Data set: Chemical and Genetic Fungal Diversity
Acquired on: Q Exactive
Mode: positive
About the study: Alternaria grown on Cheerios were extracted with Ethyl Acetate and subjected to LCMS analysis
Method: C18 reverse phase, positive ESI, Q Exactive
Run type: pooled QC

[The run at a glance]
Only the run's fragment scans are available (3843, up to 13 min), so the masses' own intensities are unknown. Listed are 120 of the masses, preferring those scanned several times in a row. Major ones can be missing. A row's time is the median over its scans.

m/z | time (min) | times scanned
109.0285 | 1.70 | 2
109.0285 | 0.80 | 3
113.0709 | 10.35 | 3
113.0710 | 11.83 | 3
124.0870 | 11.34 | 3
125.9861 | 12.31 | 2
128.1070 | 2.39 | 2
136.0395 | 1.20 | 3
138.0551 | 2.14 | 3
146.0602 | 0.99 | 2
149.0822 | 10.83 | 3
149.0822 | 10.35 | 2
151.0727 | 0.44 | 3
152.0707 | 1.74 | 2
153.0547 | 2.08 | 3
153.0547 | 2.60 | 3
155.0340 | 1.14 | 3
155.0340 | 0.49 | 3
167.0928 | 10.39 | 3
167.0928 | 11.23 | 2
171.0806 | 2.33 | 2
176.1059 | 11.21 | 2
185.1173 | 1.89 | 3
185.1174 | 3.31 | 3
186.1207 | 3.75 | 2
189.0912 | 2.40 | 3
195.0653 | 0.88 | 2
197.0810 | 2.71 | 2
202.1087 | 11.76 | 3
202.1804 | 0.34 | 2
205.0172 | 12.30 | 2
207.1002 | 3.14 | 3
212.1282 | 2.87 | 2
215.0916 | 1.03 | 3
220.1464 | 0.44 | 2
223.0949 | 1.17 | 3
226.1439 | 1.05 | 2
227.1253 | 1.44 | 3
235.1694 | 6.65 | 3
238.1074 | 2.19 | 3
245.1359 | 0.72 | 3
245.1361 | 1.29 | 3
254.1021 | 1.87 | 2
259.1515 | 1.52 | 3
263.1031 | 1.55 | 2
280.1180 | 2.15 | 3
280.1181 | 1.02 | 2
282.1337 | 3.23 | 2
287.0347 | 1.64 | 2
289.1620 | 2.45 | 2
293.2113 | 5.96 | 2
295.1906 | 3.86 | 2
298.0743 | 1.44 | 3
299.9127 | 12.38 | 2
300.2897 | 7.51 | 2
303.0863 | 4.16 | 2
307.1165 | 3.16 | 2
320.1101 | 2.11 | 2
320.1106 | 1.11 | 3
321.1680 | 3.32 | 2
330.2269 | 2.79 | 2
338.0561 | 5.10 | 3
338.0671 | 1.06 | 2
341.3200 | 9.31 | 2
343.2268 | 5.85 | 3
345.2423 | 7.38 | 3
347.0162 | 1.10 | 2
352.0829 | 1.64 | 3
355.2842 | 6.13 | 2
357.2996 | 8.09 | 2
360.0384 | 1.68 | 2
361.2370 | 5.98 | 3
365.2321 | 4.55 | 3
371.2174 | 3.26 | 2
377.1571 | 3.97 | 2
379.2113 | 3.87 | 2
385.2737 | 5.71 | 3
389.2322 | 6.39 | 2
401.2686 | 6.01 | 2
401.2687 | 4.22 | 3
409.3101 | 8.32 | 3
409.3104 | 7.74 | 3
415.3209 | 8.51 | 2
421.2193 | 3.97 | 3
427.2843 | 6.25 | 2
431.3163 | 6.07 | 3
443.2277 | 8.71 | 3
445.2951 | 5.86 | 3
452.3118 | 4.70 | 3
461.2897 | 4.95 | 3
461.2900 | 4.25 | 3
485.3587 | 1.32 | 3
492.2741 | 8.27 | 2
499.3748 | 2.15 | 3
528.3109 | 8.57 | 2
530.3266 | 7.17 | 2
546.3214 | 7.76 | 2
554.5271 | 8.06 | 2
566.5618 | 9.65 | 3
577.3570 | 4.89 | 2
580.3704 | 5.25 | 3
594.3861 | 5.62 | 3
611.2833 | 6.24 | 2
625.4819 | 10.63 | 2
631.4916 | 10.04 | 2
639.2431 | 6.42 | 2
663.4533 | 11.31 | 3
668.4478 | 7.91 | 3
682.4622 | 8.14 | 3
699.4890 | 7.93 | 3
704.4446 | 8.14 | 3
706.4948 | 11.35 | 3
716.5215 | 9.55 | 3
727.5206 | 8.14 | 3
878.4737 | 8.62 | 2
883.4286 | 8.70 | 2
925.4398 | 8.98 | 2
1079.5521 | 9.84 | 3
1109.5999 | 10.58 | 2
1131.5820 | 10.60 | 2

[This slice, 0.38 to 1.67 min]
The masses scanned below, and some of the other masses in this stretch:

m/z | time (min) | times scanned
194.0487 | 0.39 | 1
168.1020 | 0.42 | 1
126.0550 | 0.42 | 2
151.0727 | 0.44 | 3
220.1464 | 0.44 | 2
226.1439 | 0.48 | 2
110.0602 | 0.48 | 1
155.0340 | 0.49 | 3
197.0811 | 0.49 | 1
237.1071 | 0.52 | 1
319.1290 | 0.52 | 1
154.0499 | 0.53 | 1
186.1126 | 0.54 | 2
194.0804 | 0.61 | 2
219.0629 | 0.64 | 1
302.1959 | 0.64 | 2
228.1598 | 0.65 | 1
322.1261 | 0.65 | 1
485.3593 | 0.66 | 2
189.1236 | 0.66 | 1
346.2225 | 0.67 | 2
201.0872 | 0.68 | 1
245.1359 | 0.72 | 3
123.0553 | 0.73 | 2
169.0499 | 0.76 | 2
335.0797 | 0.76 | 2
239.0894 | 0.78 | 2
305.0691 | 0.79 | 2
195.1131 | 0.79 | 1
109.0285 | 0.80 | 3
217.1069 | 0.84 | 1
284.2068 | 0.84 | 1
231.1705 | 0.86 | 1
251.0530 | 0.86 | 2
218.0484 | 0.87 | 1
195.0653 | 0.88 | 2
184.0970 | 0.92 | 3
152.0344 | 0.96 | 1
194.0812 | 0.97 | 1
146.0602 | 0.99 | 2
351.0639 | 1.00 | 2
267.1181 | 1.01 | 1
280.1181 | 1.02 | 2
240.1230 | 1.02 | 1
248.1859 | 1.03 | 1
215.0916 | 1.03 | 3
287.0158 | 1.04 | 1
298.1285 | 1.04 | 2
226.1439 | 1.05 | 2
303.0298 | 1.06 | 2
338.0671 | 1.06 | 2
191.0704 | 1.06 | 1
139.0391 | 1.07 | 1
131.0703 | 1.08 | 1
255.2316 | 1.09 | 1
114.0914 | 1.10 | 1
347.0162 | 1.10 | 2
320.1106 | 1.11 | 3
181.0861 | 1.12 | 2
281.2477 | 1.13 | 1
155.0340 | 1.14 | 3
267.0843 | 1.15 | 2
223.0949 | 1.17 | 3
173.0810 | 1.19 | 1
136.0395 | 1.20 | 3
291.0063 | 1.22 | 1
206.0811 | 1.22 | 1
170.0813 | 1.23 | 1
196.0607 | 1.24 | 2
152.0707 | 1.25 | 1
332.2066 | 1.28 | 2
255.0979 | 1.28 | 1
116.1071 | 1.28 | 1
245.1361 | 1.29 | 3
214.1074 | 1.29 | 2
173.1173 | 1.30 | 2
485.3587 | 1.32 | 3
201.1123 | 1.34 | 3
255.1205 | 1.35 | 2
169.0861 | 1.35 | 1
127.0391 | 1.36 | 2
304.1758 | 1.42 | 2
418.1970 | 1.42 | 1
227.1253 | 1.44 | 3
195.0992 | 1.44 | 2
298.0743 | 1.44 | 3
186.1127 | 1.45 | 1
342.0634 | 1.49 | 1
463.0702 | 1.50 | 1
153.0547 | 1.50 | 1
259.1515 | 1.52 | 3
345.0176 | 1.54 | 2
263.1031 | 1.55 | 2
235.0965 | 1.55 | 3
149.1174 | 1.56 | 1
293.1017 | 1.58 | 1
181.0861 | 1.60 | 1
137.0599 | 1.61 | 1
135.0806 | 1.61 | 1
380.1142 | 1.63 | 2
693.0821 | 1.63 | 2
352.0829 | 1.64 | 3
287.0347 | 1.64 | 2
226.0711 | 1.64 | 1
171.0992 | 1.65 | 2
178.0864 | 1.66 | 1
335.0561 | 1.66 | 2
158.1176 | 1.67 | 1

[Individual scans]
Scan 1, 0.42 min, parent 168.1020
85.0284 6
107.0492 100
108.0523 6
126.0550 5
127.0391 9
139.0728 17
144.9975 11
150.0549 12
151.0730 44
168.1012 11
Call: Ion formula C9H14NO2+; adduct and structure open.
Assigned peaks: 168.1012 C9H14NO2+ precursor | 126.0550 C6H8NO2+ (loss of C3H6) | 107.0492 C7H7O+ (loss of C2H7NO) | 85.0284 C4H5O2+ (loss of C5H9N)

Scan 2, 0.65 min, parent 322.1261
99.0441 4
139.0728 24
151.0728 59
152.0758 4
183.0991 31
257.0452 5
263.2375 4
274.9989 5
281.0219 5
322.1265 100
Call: Ion formula C14H21NNaO6+; adduct and structure open. This ion alone may not settle the call.
Assigned peaks: 322.1265 C14H21NNaO6+ precursor | 183.0991 C8H16NaO3+ (loss of C6H5NO3) | 151.0728 C7H12NaO2+ (loss of C7H9NO4) | 139.0728 C6H12NaO2+ (loss of C8H9NO4) | 99.0441 C5H7O2+

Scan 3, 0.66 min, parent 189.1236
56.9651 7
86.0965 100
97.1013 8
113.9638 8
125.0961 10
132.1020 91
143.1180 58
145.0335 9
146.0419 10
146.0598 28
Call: [M+H]+ of C8H16N2O3. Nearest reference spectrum Gly-Leu, CC(C)CC(NC(=O)CN)C(=O)O; the fit is partial, so an isomer is as likely. Could also be Gly-Ile (CCC(C)C(N=C(O)CN)C(=O)O). Compound class: Carboxylic acids and derivatives.
Assigned peaks: 143.1180 C7H15N2O+ (loss of CH2O2) | 132.1020 C6H14NO2+ (loss of C2H3NO) | 86.0965 C5H12N+ (loss of C3H5NO3)

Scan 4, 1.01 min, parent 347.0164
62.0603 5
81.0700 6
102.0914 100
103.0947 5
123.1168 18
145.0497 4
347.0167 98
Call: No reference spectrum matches. No confident formula. Low-mass fragments fit 123.1168 C9H15+, 102.0914 C5H12NO+, 81.0700 C6H9+, 62.0603 C2H8NO+.

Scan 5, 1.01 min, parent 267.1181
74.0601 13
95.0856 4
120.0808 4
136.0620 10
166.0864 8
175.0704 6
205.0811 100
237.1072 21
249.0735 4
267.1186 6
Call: Ion C8H16N6NaO3+, likely [M+Na]+ of C8H16N6O3; structure open. A better scan would help confirm this.
Possible structures for C8H16N6O3 [M+Na]+ (probability): COCN(COC)c1nc(N)nc(NCO)n1, p=0.29 | COCNc1nc(NCO)nc(NCOC)n1, p=0.06 | COCNc1nc(N)nc(N(CO)COC)n1, p=0.03 | something else, p=0.62
Assigned peaks: 267.1186 C8H16N6NaO3+ precursor | 237.1072 C7H14N6NaO2+ (loss of CH2O) | 205.0811 C6H10N6NaO+ (loss of C2H6O2) | 136.0620 C5H6N5+ | 74.0601 C3H8NO+ (loss of C5H8N5NaO2)

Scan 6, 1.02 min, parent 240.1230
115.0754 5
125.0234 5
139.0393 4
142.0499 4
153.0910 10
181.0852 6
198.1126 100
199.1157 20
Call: Ion C12H18NO4+, likely [M+H]+ of C12H17NO4; structure open.
Assigned peaks: 198.1126 C10H16NO3+ (loss of C2H2O) | 181.0852 C10H13O3+ (loss of C2H5NO) | 153.0910 C9H13O2+ (loss of C3H5NO2) | 142.0499 C6H8NO3+ (loss of C6H10O) | 139.0393 C7H7O3+ (loss of C5H11NO) | 125.0234 C6H5O3+ (loss of C6H13NO) | 115.0754 C6H11O2+ (loss of C6H7NO2)

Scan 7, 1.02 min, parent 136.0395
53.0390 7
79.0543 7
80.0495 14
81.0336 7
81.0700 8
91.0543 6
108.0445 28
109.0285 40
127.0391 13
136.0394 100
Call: Ion formula C7H6NO2+; adduct and structure open.
Assigned peaks: 136.0394 C7H6NO2+ precursor | 109.0285 C6H5O2+ (loss of HCN) | 108.0445 C6H6NO+ (loss of CO) | 81.0336 C5H5O+ (loss of C2HNO) | 80.0495 C5H6N+ (loss of C2O2) | 53.0390 C4H5+ (loss of C3HNO2)

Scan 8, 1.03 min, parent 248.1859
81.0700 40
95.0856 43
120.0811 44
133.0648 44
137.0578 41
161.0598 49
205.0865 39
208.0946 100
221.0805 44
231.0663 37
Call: Best ion formula, uncertain: C12H26NO4+. A better scan would help confirm this.

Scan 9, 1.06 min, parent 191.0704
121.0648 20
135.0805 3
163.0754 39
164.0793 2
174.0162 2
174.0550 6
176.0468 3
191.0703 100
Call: Ion formula C11H11O3+; adduct and structure open.
Assigned peaks: 191.0703 C11H11O3+ precursor | 163.0754 C10H11O2+ (loss of CO) | 135.0805 C9H11O+ (loss of C2O2) | 121.0648 C8H9O+ (loss of C3H2O2)

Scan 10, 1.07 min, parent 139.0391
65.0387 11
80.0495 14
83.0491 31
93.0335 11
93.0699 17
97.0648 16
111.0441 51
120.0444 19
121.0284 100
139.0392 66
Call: Ion formula C7H7O3+; adduct and structure open.
Assigned peaks: 139.0392 C7H7O3+ precursor | 121.0284 C7H5O2+ (loss of H2O) | 111.0441 C6H7O2+ (loss of CO) | 93.0335 C6H5O+ (loss of CH2O2) | 83.0491 C5H7O+ (loss of C2O2) | 65.0387 C5H5+ (loss of C2H2O3)

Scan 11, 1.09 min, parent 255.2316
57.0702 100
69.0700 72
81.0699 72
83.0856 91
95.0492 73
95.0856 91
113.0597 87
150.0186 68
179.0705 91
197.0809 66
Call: Ion formula C16H31O2+; adduct and structure open.
Assigned peaks: 113.0597 C6H9O2+ (loss of C10H22) | 95.0856 C7H11+ (loss of C9H20O2) | 95.0492 C6H7O+ | 83.0856 C6H11+ (loss of C10H20O2) | 81.0699 C6H9+ (loss of C10H22O2) | 69.0700 C5H9+ (loss of C11H22O2) | 57.0702 C4H9+ (loss of C12H22O2)

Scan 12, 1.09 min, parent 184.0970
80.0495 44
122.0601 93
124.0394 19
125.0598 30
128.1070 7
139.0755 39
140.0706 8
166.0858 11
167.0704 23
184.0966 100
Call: Ion formula C9H14NO3+; adduct and structure open.
Assigned peaks: 184.0966 C9H14NO3+ precursor | 167.0704 C9H11O3+ (loss of NH3) | 166.0858 C9H12NO2+ (loss of H2O) | 140.0706 C7H10NO2+ (loss of C2H4O) | 139.0755 C8H11O2+ (loss of CH3NO) | 128.1070 C7H14NO+ (loss of C2O2) | 125.0598 C7H9O2+ (loss of C2H5NO) | 124.0394 C6H6NO2+ (loss of C3H8O) | 122.0601 C7H8NO+ (loss of C2H6O2) | 80.0495 C5H6N+ (loss of C4H8O3)

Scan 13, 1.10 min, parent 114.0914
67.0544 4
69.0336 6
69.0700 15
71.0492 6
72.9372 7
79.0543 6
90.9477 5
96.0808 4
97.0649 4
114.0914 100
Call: Ion formula C6H12NO+; adduct and structure open.
Assigned peaks: 114.0914 C6H12NO+ precursor | 97.0649 C6H9O+ (loss of NH3) | 96.0808 C6H10N+ (loss of H2O) | 79.0543 C6H7+ (loss of H2O + NH3) | 71.0492 C4H7O+ (loss of C2H5N) | 69.0700 C5H9+ (loss of CH3NO) | 69.0336 C4H5O+ (loss of C2H7N) | 67.0544 C5H7+ (loss of CH5NO)

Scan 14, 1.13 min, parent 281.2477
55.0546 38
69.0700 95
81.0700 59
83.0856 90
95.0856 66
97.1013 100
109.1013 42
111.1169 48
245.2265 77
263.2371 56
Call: Ion formula C18H33O2+; adduct and structure open. Class: Fatty Acyls.
Assigned peaks: 263.2371 C18H31O+ (loss of H2O) | 245.2265 C18H29+ (loss of 2 H2O) | 111.1169 C8H15+ (loss of C10H18O2) | 109.1013 C8H13+ (loss of C10H20O2) | 97.1013 C7H13+ (loss of C11H20O2) | 95.0856 C7H11+ (loss of C11H22O2) | 83.0856 C6H11+ (loss of C12H22O2) | 81.0700 C6H9+ | 69.0700 C5H9+ | 55.0546 C4H7+

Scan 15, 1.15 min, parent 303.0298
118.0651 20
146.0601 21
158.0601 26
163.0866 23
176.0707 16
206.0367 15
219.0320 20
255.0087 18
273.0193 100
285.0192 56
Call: Ion C12H13Cl2N2O3+, likely [M+H]+ of C12H12Cl2N2O3; structure open.
Assigned peaks: 285.0192 C12H11Cl2N2O2+ (loss of H2O) | 273.0193 C11H11Cl2N2O2+ (loss of CH2O) | 255.0087 C11H9Cl2N2O+ (loss of CH4O2) | 219.0320 C11H8ClN2O+ | 206.0367 C11H9ClNO+ (loss of CH4ClNO2) | 176.0707 C10H10NO2+ (loss of C2H3Cl2NO) | 163.0866 C9H11N2O+ (loss of C3H2Cl2O2) | 158.0601 C10H8NO+ (loss of C2H5Cl2NO2) | 146.0601 C9H8NO+ (loss of C3H5Cl2NO2) | 118.0651 C8H8N+ (loss of C4H5Cl2NO3)

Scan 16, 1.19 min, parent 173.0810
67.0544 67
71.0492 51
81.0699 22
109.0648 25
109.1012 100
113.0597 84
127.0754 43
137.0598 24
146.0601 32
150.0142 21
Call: Level 4: C8H13O4+.
Assigned peaks: 137.0598 C8H9O2+ (loss of 2 H2O) | 127.0754 C7H11O2+ (loss of CH2O2) | 113.0597 C6H9O2+ (loss of C2H4O2) | 109.0648 C7H9O+ (loss of CH2O2 + H2O) | 81.0699 C6H9+ (loss of C2H4O4) | 71.0492 C4H7O+ (loss of C4H6O3) | 67.0544 C5H7+ (loss of C3H6O4)

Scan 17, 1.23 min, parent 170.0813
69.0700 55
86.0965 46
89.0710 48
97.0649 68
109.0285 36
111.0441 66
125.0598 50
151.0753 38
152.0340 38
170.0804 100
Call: Ion formula C8H12NO3+; adduct and structure open.
Assigned peaks: 170.0804 C8H12NO3+ precursor | 125.0598 C7H9O2+ (loss of CH3NO) | 111.0441 C6H7O2+ (loss of C2H5NO) | 109.0285 C6H5O2+ (loss of C2H7NO) | 97.0649 C6H9O+ (loss of C2H3NO2) | 86.0965 C5H12N+ (loss of C3O3) | 69.0700 C5H9+ (loss of C3H3NO3)

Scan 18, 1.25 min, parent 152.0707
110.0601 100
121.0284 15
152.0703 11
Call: Ion formula C8H10NO2+; adduct and structure open.
Assigned peaks: 152.0703 C8H10NO2+ precursor | 121.0284 C7H5O2+ (loss of CH5N) | 110.0601 C6H8NO+ (loss of C2H2O)

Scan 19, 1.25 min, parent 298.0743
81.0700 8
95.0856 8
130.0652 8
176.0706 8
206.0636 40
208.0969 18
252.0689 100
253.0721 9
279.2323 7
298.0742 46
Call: Ion C13H16NO5S+, likely [M+H]+ of C13H15NO5S; structure open.
Assigned peaks: 298.0742 C13H16NO5S+ precursor | 252.0689 C12H14NO3S+ (loss of CH2O2) | 208.0969 C11H14NO3+ (loss of C2H2O2S) | 206.0636 C11H12NOS+ (loss of C2H4O4) | 176.0706 C10H10NO2+ (loss of C3H6O3S) | 130.0652 C9H8N+ (loss of C4H8O5S) | 95.0856 C7H11+ | 81.0700 C6H9+

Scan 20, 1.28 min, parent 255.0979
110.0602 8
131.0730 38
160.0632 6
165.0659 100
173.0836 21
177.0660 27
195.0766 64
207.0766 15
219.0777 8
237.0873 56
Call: Ion formula C11H15N2O5+; adduct and structure open. Class: Benzene and substituted derivatives.
Assigned peaks: 237.0873 C11H13N2O4+ (loss of H2O) | 207.0766 C10H11N2O3+ (loss of CH4O2) | 195.0766 C9H11N2O3+ (loss of C2H4O2) | 177.0660 C9H9N2O2+ (loss of C2H6O3) | 165.0659 C8H9N2O2+ (loss of C3H6O3) | 131.0730 C9H9N+• | 110.0602 C6H8NO+ (loss of C5H7NO4)

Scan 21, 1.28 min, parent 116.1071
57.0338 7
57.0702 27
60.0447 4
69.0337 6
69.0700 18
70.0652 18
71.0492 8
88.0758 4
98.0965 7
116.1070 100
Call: Ion formula C6H14NO+; adduct and structure open.
Assigned peaks: 116.1070 C6H14NO+ precursor | 98.0965 C6H12N+ (loss of H2O) | 88.0758 C4H10NO+ (loss of C2H4) | 71.0492 C4H7O+ (loss of C2H7N) | 70.0652 C4H8N+ (loss of C2H6O) | 69.0700 C5H9+ (loss of CH5NO) | 60.0447 C2H6NO+ (loss of C4H8) | 57.0702 C4H9+ (loss of C2H5NO) | 57.0338 C3H5O+ (loss of C3H9N)

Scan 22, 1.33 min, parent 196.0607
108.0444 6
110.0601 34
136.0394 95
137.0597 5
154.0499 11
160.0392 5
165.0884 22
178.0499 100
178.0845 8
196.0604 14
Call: Ion C9H10NO4+, likely [M+H]+ of C9H9NO4; structure open.
Assigned peaks: 196.0604 C9H10NO4+ precursor | 178.0499 C9H8NO3+ (loss of H2O) | 160.0392 C9H6NO2+ (loss of 2 H2O) | 154.0499 C7H8NO3+ (loss of C2H2O) | 137.0597 C8H9O2+ (loss of CHNO2) | 136.0394 C7H6NO2+ (loss of C2H4O2) | 110.0601 C6H8NO+ (loss of C3H2O3) | 108.0444 C6H6NO+ (loss of C3H4O3)

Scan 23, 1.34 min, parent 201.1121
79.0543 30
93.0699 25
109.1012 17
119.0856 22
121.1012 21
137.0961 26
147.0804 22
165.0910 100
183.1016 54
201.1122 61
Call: Ion C10H17O4+, likely [M+H]+ of C10H16O4; structure open.
Assigned peaks: 201.1122 C10H17O4+ precursor | 183.1016 C10H15O3+ (loss of H2O) | 165.0910 C10H13O2+ (loss of 2 H2O) | 147.0804 C10H11O+ (loss of 3 H2O) | 137.0961 C9H13O+ (loss of CH2O2 + H2O) | 121.1012 C9H13+ (loss of CH4O4) | 119.0856 C9H11+ | 109.1012 C8H13+ (loss of C2H4O4) | 93.0699 C7H9+ (loss of C3H8O4) | 79.0543 C6H7+ (loss of C4H10O4)

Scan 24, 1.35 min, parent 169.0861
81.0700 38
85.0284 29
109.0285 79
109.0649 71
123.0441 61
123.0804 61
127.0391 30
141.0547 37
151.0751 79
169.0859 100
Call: C9H13O3+ fits the precursor's mass; [M+H]+ of C9H12O3. Structure not assigned.
Assigned peaks: 169.0859 C9H13O3+ precursor | 151.0751 C9H11O2+ (loss of H2O) | 141.0547 C7H9O3+ (loss of C2H4) | 127.0391 C6H7O3+ (loss of C3H6) | 123.0804 C8H11O+ (loss of CH2O2) | 123.0441 C7H7O2+ (loss of C2H6O) | 109.0649 C7H9O+ (loss of C2H4O2) | 109.0285 C6H5O2+ (loss of C3H8O) | 85.0284 C4H5O2+ (loss of C5H8O) | 81.0700 C6H9+ (loss of C3H4O3)

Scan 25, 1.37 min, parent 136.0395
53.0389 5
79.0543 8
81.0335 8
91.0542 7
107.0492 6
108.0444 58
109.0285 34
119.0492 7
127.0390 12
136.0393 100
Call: Ion formula C7H6NO2+; adduct and structure open.
Assigned peaks: 136.0393 C7H6NO2+ precursor | 109.0285 C6H5O2+ (loss of HCN) | 108.0444 C6H6NO+ (loss of CO) | 81.0335 C5H5O+ (loss of C2HNO) | 53.0389 C4H5+ (loss of C3HNO2)

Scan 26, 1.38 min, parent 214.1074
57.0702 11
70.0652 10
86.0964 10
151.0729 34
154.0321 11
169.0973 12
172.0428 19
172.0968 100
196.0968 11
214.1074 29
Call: Ion formula C10H16NO4+; adduct and structure open.
Assigned peaks: 214.1074 C10H16NO4+ precursor | 196.0968 C10H14NO3+ (loss of H2O) | 172.0968 C8H14NO3+ (loss of C2H2O) | 86.0964 C5H12N+ (loss of C5H4O4) | 70.0652 C4H8N+ (loss of C6H8O4) | 57.0702 C4H9+ (loss of C6H7NO4)

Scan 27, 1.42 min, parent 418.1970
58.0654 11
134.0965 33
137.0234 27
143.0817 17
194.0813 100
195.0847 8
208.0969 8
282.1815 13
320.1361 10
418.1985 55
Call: Ion C21H28N3O6+, likely [M+H]+ of C21H27N3O6; structure open. Class: Benzene and substituted derivatives.
Possible structures for C21H27N3O6 [M+H]+ (probability): O=C(NCCCCNCCCNC(=O)c1cccc(O)c1O)c1cccc(O)c1O, p=0.31 | mygalin, O=C(NCCCCNCCCNC(=O)c1cc(O)ccc1O)c1cc(O)ccc1O, p=0.14 | CN(CCCNC(=O)c1cccc(O)c1O)CCCNC(=O)c1cccc(O)c1O (in silico), p=0.04 | something else, p=0.51
Assigned peaks: 418.1985 C21H28N3O6+ precursor | 320.1361 C16H20N2O5+• | 282.1815 C14H24N3O3+ (loss of C7H4O3) | 208.0969 C11H14NO3+ | 194.0813 C10H12NO3+ | 143.0817 C6H11N2O2+ | 137.0234 C7H5O3+ | 134.0965 C9H12N+ | 58.0654 C3H8N+

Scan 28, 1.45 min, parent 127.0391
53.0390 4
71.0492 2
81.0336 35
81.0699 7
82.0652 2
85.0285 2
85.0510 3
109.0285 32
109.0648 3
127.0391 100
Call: Ion formula C6H7O3+; adduct and structure open.
Assigned peaks: 127.0391 C6H7O3+ precursor | 109.0285 C6H5O2+ (loss of H2O) | 85.0285 C4H5O2+ (loss of C2H2O) | 81.0336 C5H5O+ (loss of CH2O2) | 71.0492 C4H7O+ (loss of C2O2) | 53.0390 C4H5+ (loss of C2H2O3)

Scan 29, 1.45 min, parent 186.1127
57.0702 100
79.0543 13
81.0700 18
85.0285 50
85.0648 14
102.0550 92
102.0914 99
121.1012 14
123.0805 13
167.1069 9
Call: Ion formula C9H16NO3+; adduct and structure open.
Assigned peaks: 123.0805 C8H11O+ (loss of CH5NO2) | 102.0914 C5H12NO+ (loss of C4H4O2) | 102.0550 C4H8NO2+ (loss of C5H8O) | 85.0648 C5H9O+ (loss of C4H7NO2) | 85.0285 C4H5O2+ (loss of C5H11NO) | 81.0700 C6H9+ (loss of C3H7NO3) | 79.0543 C6H7+ (loss of C3H9NO3) | 57.0702 C4H9+ (loss of C5H7NO3)

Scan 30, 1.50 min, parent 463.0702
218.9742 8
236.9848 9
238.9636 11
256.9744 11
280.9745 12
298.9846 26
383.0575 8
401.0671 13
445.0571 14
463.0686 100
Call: Best formula C14H13ClF2N8O6 as [M+H]+; not identified further.
Assigned peaks: 463.0686 C14H14ClF2N8O6+ precursor | 445.0571 C14H12ClF2N8O5+ (loss of H2O) | 401.0671 C13H12ClF2N8O3+ (loss of CH2O3)

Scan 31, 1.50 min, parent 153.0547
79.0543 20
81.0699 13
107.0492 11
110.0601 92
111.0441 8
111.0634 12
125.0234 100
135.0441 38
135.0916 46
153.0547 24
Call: Ion formula C8H9O3+; adduct and structure open.
Assigned peaks: 153.0547 C8H9O3+ precursor | 135.0441 C8H7O2+ (loss of H2O) | 125.0234 C6H5O3+ (loss of C2H4) | 111.0441 C6H7O2+ (loss of C2H2O) | 107.0492 C7H7O+ (loss of CH2O2) | 81.0699 C6H9+ (loss of C2O3) | 79.0543 C6H7+ (loss of C2H2O3)

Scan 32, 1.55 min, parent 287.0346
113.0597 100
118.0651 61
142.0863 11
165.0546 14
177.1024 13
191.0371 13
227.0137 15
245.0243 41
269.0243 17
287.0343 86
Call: Best ion formula, uncertain: C12H13Cl2N2O2+.
Assigned peaks: 287.0343 C12H13Cl2N2O2+ precursor | 269.0243 C12H11Cl2N2O+ (loss of H2O) | 245.0243 C10H11Cl2N2O+ (loss of C2H2O) | 227.0137 C10H9Cl2N2+ (loss of C2H4O2) | 191.0371 C10H8ClN2+ (loss of C2H5ClO2) | 177.1024 C10H13N2O+ (loss of C2Cl2O) | 142.0863 C7H12NO2+ (loss of C5HCl2N) | 118.0651 C8H8N+ (loss of C4H5Cl2NO2) | 113.0597 C6H9O2+ (loss of C6H4Cl2N2)

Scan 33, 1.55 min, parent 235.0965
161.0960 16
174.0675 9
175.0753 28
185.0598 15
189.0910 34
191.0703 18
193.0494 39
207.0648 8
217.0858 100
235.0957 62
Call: Ion C13H15O4+, likely [M+H]+ of C13H14O4; structure open.
Assigned peaks: 235.0957 C13H15O4+ precursor | 217.0858 C13H13O3+ (loss of H2O) | 207.0648 C11H11O4+ (loss of C2H4) | 193.0494 C10H9O4+ (loss of C3H6) | 191.0703 C11H11O3+ (loss of C2H4O) | 189.0910 C12H13O2+ (loss of CH2O2) | 185.0598 C12H9O2+ | 175.0753 C11H11O2+ (loss of C2H4O2) | 161.0960 C11H13O+ (loss of C2H2O3)

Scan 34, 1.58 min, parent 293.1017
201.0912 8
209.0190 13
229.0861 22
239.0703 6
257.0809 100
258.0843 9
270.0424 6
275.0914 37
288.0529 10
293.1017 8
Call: [M+H]+ of C15H16O6. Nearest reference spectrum Altenuene, COc1cc(O)c2c(c1)C1=CC(O)C(O)CC1(C)OC2=O; the fit is partial, so an isomer is as likely. Class: Organoheterocyclic compounds / Benzopyrans.
Assigned peaks: 293.1017 C15H17O6+ precursor | 275.0914 C15H15O5+ (loss of H2O) | 257.0809 C15H13O4+ (loss of 2 H2O) | 239.0703 C15H11O3+ (loss of 3 H2O) | 229.0861 C14H13O3+ (loss of CH2O2 + H2O) | 201.0912 C13H13O2+ (loss of C2H4O4)

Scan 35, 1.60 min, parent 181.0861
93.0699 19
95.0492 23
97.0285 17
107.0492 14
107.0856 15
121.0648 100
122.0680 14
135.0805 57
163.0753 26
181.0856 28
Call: Ion formula C10H13O3+; adduct and structure open.
Assigned peaks: 181.0856 C10H13O3+ precursor | 163.0753 C10H11O2+ (loss of H2O) | 135.0805 C9H11O+ (loss of CH2O2) | 121.0648 C8H9O+ (loss of C2H4O2) | 107.0856 C8H11+ (loss of C2H2O3) | 107.0492 C7H7O+ (loss of C3H6O2) | 97.0285 C5H5O2+ (loss of C5H8O) | 95.0492 C6H7O+ (loss of C4H6O2) | 93.0699 C7H9+ (loss of C3H4O3)

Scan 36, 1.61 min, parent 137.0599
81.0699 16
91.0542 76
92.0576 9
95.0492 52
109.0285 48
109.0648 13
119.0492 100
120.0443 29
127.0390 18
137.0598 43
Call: Ion C8H9O2+, likely [M+H]+ of C8H8O2; structure open.
Assigned peaks: 137.0598 C8H9O2+ precursor | 119.0492 C8H7O+ (loss of H2O) | 109.0648 C7H9O+ (loss of CO) | 109.0285 C6H5O2+ (loss of C2H4) | 95.0492 C6H7O+ (loss of C2H2O) | 91.0542 C7H7+ (loss of CH2O2) | 81.0699 C6H9+ (loss of C2O2)

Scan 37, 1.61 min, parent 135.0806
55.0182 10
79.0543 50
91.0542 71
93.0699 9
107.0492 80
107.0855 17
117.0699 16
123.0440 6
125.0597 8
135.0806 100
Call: Ion formula C9H11O+; adduct and structure open.
Assigned peaks: 135.0806 C9H11O+ precursor | 117.0699 C9H9+ (loss of H2O) | 107.0855 C8H11+ (loss of CO) | 107.0492 C7H7O+ (loss of C2H4) | 93.0699 C7H9+ (loss of C2H2O) | 91.0542 C7H7+ (loss of C2H4O) | 79.0543 C6H7+ (loss of C3H4O) | 55.0182 C3H3O+ (loss of C6H8)

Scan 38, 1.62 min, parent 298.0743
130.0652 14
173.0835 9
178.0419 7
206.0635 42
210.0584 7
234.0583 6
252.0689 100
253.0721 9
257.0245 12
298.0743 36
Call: Ion C13H16NO5S+, likely [M+H]+ of C13H15NO5S; structure open.
Assigned peaks: 298.0743 C13H16NO5S+ precursor | 252.0689 C12H14NO3S+ (loss of CH2O2) | 234.0583 C12H12NO2S+ (loss of CH2O2 + H2O) | 210.0584 C10H12NO2S+ (loss of C3H4O3) | 206.0635 C11H12NOS+ (loss of C2H4O4) | 130.0652 C9H8N+ (loss of C4H8O5S)

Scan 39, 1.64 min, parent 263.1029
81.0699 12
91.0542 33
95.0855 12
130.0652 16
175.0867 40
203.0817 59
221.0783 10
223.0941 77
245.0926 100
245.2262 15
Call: Ion C13H15N2O4+, likely [M+H]+ of C13H14N2O4; structure open. Class: Carboxylic acids and derivatives.
Possible structures for C13H14N2O4 [M+H]+ (probability): O=C(O)CC1NC(=O)C(Cc2ccccc2)NC1=O, p=0.46 | something else, p=0.54
Assigned peaks: 245.0926 C13H13N2O3+ (loss of H2O) | 203.0817 C11H11N2O2+ (loss of C2H4O2) | 175.0867 C10H11N2O+ (loss of C3H4O3) | 130.0652 C9H8N+ (loss of C4H7NO4) | 95.0855 C7H11+ (loss of C6H4N2O4) | 91.0542 C7H7+ (loss of C6H8N2O4) | 81.0699 C6H9+ (loss of C7H6N2O4)

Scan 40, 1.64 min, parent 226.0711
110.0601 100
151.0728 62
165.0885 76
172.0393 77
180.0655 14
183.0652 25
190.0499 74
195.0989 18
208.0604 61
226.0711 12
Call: Ion C10H12NO5+, likely [M+H]+ of C10H11NO5; structure open.
Possible structures for C10H11NO5 [M+H]+ (probability): O=C(O)CC(O)C(=O)Nc1ccccc1O (in silico), p=0.07 | O=C(CC(O)C(=O)O)Nc1ccccc1O (in silico), p=0.03 | something else, p=0.90
Assigned peaks: 226.0711 C10H12NO5+ precursor | 208.0604 C10H10NO4+ (loss of H2O) | 190.0499 C10H8NO3+ (loss of 2 H2O) | 183.0652 C9H11O4+ (loss of HNCO) | 180.0655 C9H10NO3+ (loss of CH2O2) | 172.0393 C10H6NO2+ (loss of 3 H2O) | 110.0601 C6H8NO+ (loss of C4H4O4)

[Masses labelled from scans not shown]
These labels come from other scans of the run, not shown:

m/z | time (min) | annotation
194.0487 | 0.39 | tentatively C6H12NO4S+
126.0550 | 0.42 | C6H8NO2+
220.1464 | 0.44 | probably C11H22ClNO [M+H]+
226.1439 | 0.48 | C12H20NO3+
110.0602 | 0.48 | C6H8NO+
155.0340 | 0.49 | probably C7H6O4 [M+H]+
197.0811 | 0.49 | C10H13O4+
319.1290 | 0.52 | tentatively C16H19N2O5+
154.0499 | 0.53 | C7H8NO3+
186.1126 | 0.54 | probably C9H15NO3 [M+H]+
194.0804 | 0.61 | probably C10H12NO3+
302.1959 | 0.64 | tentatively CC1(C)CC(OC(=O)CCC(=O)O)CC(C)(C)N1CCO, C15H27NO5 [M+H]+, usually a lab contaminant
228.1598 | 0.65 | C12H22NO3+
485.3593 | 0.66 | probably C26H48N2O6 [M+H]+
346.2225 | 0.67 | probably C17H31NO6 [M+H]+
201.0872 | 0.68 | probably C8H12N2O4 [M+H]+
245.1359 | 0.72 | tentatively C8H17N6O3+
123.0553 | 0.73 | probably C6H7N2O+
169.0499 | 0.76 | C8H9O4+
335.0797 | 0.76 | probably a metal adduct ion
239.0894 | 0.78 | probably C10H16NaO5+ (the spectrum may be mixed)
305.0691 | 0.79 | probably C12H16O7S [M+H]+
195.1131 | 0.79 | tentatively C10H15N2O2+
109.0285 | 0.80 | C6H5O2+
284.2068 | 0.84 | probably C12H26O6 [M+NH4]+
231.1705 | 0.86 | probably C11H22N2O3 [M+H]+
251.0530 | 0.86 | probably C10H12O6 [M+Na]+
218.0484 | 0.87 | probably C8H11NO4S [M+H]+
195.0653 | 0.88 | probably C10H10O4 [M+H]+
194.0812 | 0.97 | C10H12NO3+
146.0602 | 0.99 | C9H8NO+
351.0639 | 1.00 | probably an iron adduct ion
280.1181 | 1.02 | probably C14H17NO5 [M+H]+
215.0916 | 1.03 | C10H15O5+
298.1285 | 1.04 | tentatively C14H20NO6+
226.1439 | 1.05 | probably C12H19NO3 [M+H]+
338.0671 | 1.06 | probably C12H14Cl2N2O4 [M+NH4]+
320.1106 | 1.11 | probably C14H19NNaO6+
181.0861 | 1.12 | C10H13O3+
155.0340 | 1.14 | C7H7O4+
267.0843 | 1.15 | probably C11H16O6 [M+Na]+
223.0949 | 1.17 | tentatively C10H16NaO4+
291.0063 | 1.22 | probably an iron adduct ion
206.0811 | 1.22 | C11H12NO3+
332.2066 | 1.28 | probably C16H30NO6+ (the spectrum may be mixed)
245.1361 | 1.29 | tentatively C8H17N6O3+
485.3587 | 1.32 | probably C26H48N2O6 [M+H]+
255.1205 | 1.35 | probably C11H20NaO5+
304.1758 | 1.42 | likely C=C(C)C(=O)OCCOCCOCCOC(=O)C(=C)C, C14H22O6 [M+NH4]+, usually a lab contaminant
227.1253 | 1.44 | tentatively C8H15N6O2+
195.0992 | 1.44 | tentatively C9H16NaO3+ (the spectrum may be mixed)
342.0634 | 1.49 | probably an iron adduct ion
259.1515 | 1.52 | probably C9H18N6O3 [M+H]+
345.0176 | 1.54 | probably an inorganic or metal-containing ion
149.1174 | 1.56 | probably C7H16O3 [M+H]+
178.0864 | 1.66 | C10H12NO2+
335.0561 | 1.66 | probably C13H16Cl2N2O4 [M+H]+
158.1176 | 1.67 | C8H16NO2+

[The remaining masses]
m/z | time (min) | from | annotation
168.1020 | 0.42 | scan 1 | C9H14NO2+
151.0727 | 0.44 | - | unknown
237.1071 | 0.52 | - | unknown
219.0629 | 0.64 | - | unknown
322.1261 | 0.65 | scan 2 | probably C14H21NNaO6+
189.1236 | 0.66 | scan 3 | tentatively Gly-Leu or an isomer, C8H16N2O3 [M+H]+
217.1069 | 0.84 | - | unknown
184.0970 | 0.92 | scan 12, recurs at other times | C9H14NO3+ (perhaps background, or a peak's tail)
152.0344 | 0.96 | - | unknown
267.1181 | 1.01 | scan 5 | probably C8H16N6O3 [M+Na]+
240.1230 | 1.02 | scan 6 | probably C12H17NO4 [M+H]+
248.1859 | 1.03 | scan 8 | tentatively C12H26NO4+
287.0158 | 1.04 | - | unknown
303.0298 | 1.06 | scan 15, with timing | probably [M+H-H2O]+ of the molecule that gives 338.0671 (C12H14Cl2N2O4)
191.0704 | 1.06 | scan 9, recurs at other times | C11H11O3+ (perhaps background, or a peak's tail)
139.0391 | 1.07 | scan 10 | C7H7O3+
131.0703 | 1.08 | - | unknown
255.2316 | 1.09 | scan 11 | C16H31O2+
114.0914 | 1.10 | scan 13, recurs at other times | C6H12NO+ (perhaps background, or a peak's tail)
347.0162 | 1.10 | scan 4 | unknown
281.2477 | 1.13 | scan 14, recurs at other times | C18H33O2+ (perhaps background, or a peak's tail)
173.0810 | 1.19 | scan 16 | C8H13O4+
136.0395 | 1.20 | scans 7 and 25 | C7H6NO2+
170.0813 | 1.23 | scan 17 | C8H12NO3+
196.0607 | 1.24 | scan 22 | probably C9H9NO4 [M+H]+
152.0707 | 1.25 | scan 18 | C8H10NO2+
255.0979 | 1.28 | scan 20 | C11H15N2O5+
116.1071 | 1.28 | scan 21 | C6H14NO+
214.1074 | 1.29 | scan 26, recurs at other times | C10H16NO4+ (perhaps background, or a peak's tail)
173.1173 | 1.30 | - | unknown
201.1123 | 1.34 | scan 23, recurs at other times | probably C10H16O4 [M+H]+ (perhaps background, or a peak's tail)
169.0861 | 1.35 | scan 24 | probably C9H12O3 [M+H]+
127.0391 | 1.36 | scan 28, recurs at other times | C6H7O3+ (perhaps background, or a peak's tail)
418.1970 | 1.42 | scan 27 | probably C21H27N3O6 [M+H]+
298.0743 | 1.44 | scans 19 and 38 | probably C13H15NO5S [M+H]+
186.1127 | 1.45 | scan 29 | C9H16NO3+
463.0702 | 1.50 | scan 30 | probably C14H13ClF2N8O6 [M+H]+
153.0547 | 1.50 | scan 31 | C8H9O3+
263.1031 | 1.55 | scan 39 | probably C13H14N2O4 [M+H]+
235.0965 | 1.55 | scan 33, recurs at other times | probably C13H14O4 [M+H]+ (perhaps background, or a peak's tail)
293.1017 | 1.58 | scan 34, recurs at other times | tentatively Altenuene or an isomer, C15H16O6 [M+H]+ (perhaps background, or a peak's tail)
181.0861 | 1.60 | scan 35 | C10H13O3+
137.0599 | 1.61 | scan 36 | probably C8H8O2 [M+H]+
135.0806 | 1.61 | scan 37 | C9H11O+
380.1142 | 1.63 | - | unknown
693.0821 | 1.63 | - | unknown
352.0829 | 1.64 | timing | probably [M+NH4]+ of the molecule that gives 335.0561 (C13H16Cl2N2O4)
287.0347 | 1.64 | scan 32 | tentatively C12H13Cl2N2O2+
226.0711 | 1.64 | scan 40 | probably C10H11NO5 [M+H]+
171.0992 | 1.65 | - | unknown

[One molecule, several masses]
- At 1.06 min, 2 masses probably come from one molecule, C12H14Cl2N2O4: 338.0671 [M+NH4]+ and 303.0298 [M+H-H2O]+.
- At 1.66 min, 2 masses probably come from one molecule, C13H16Cl2N2O4: 335.0561 [M+H]+ and 352.0829 [M+NH4]+.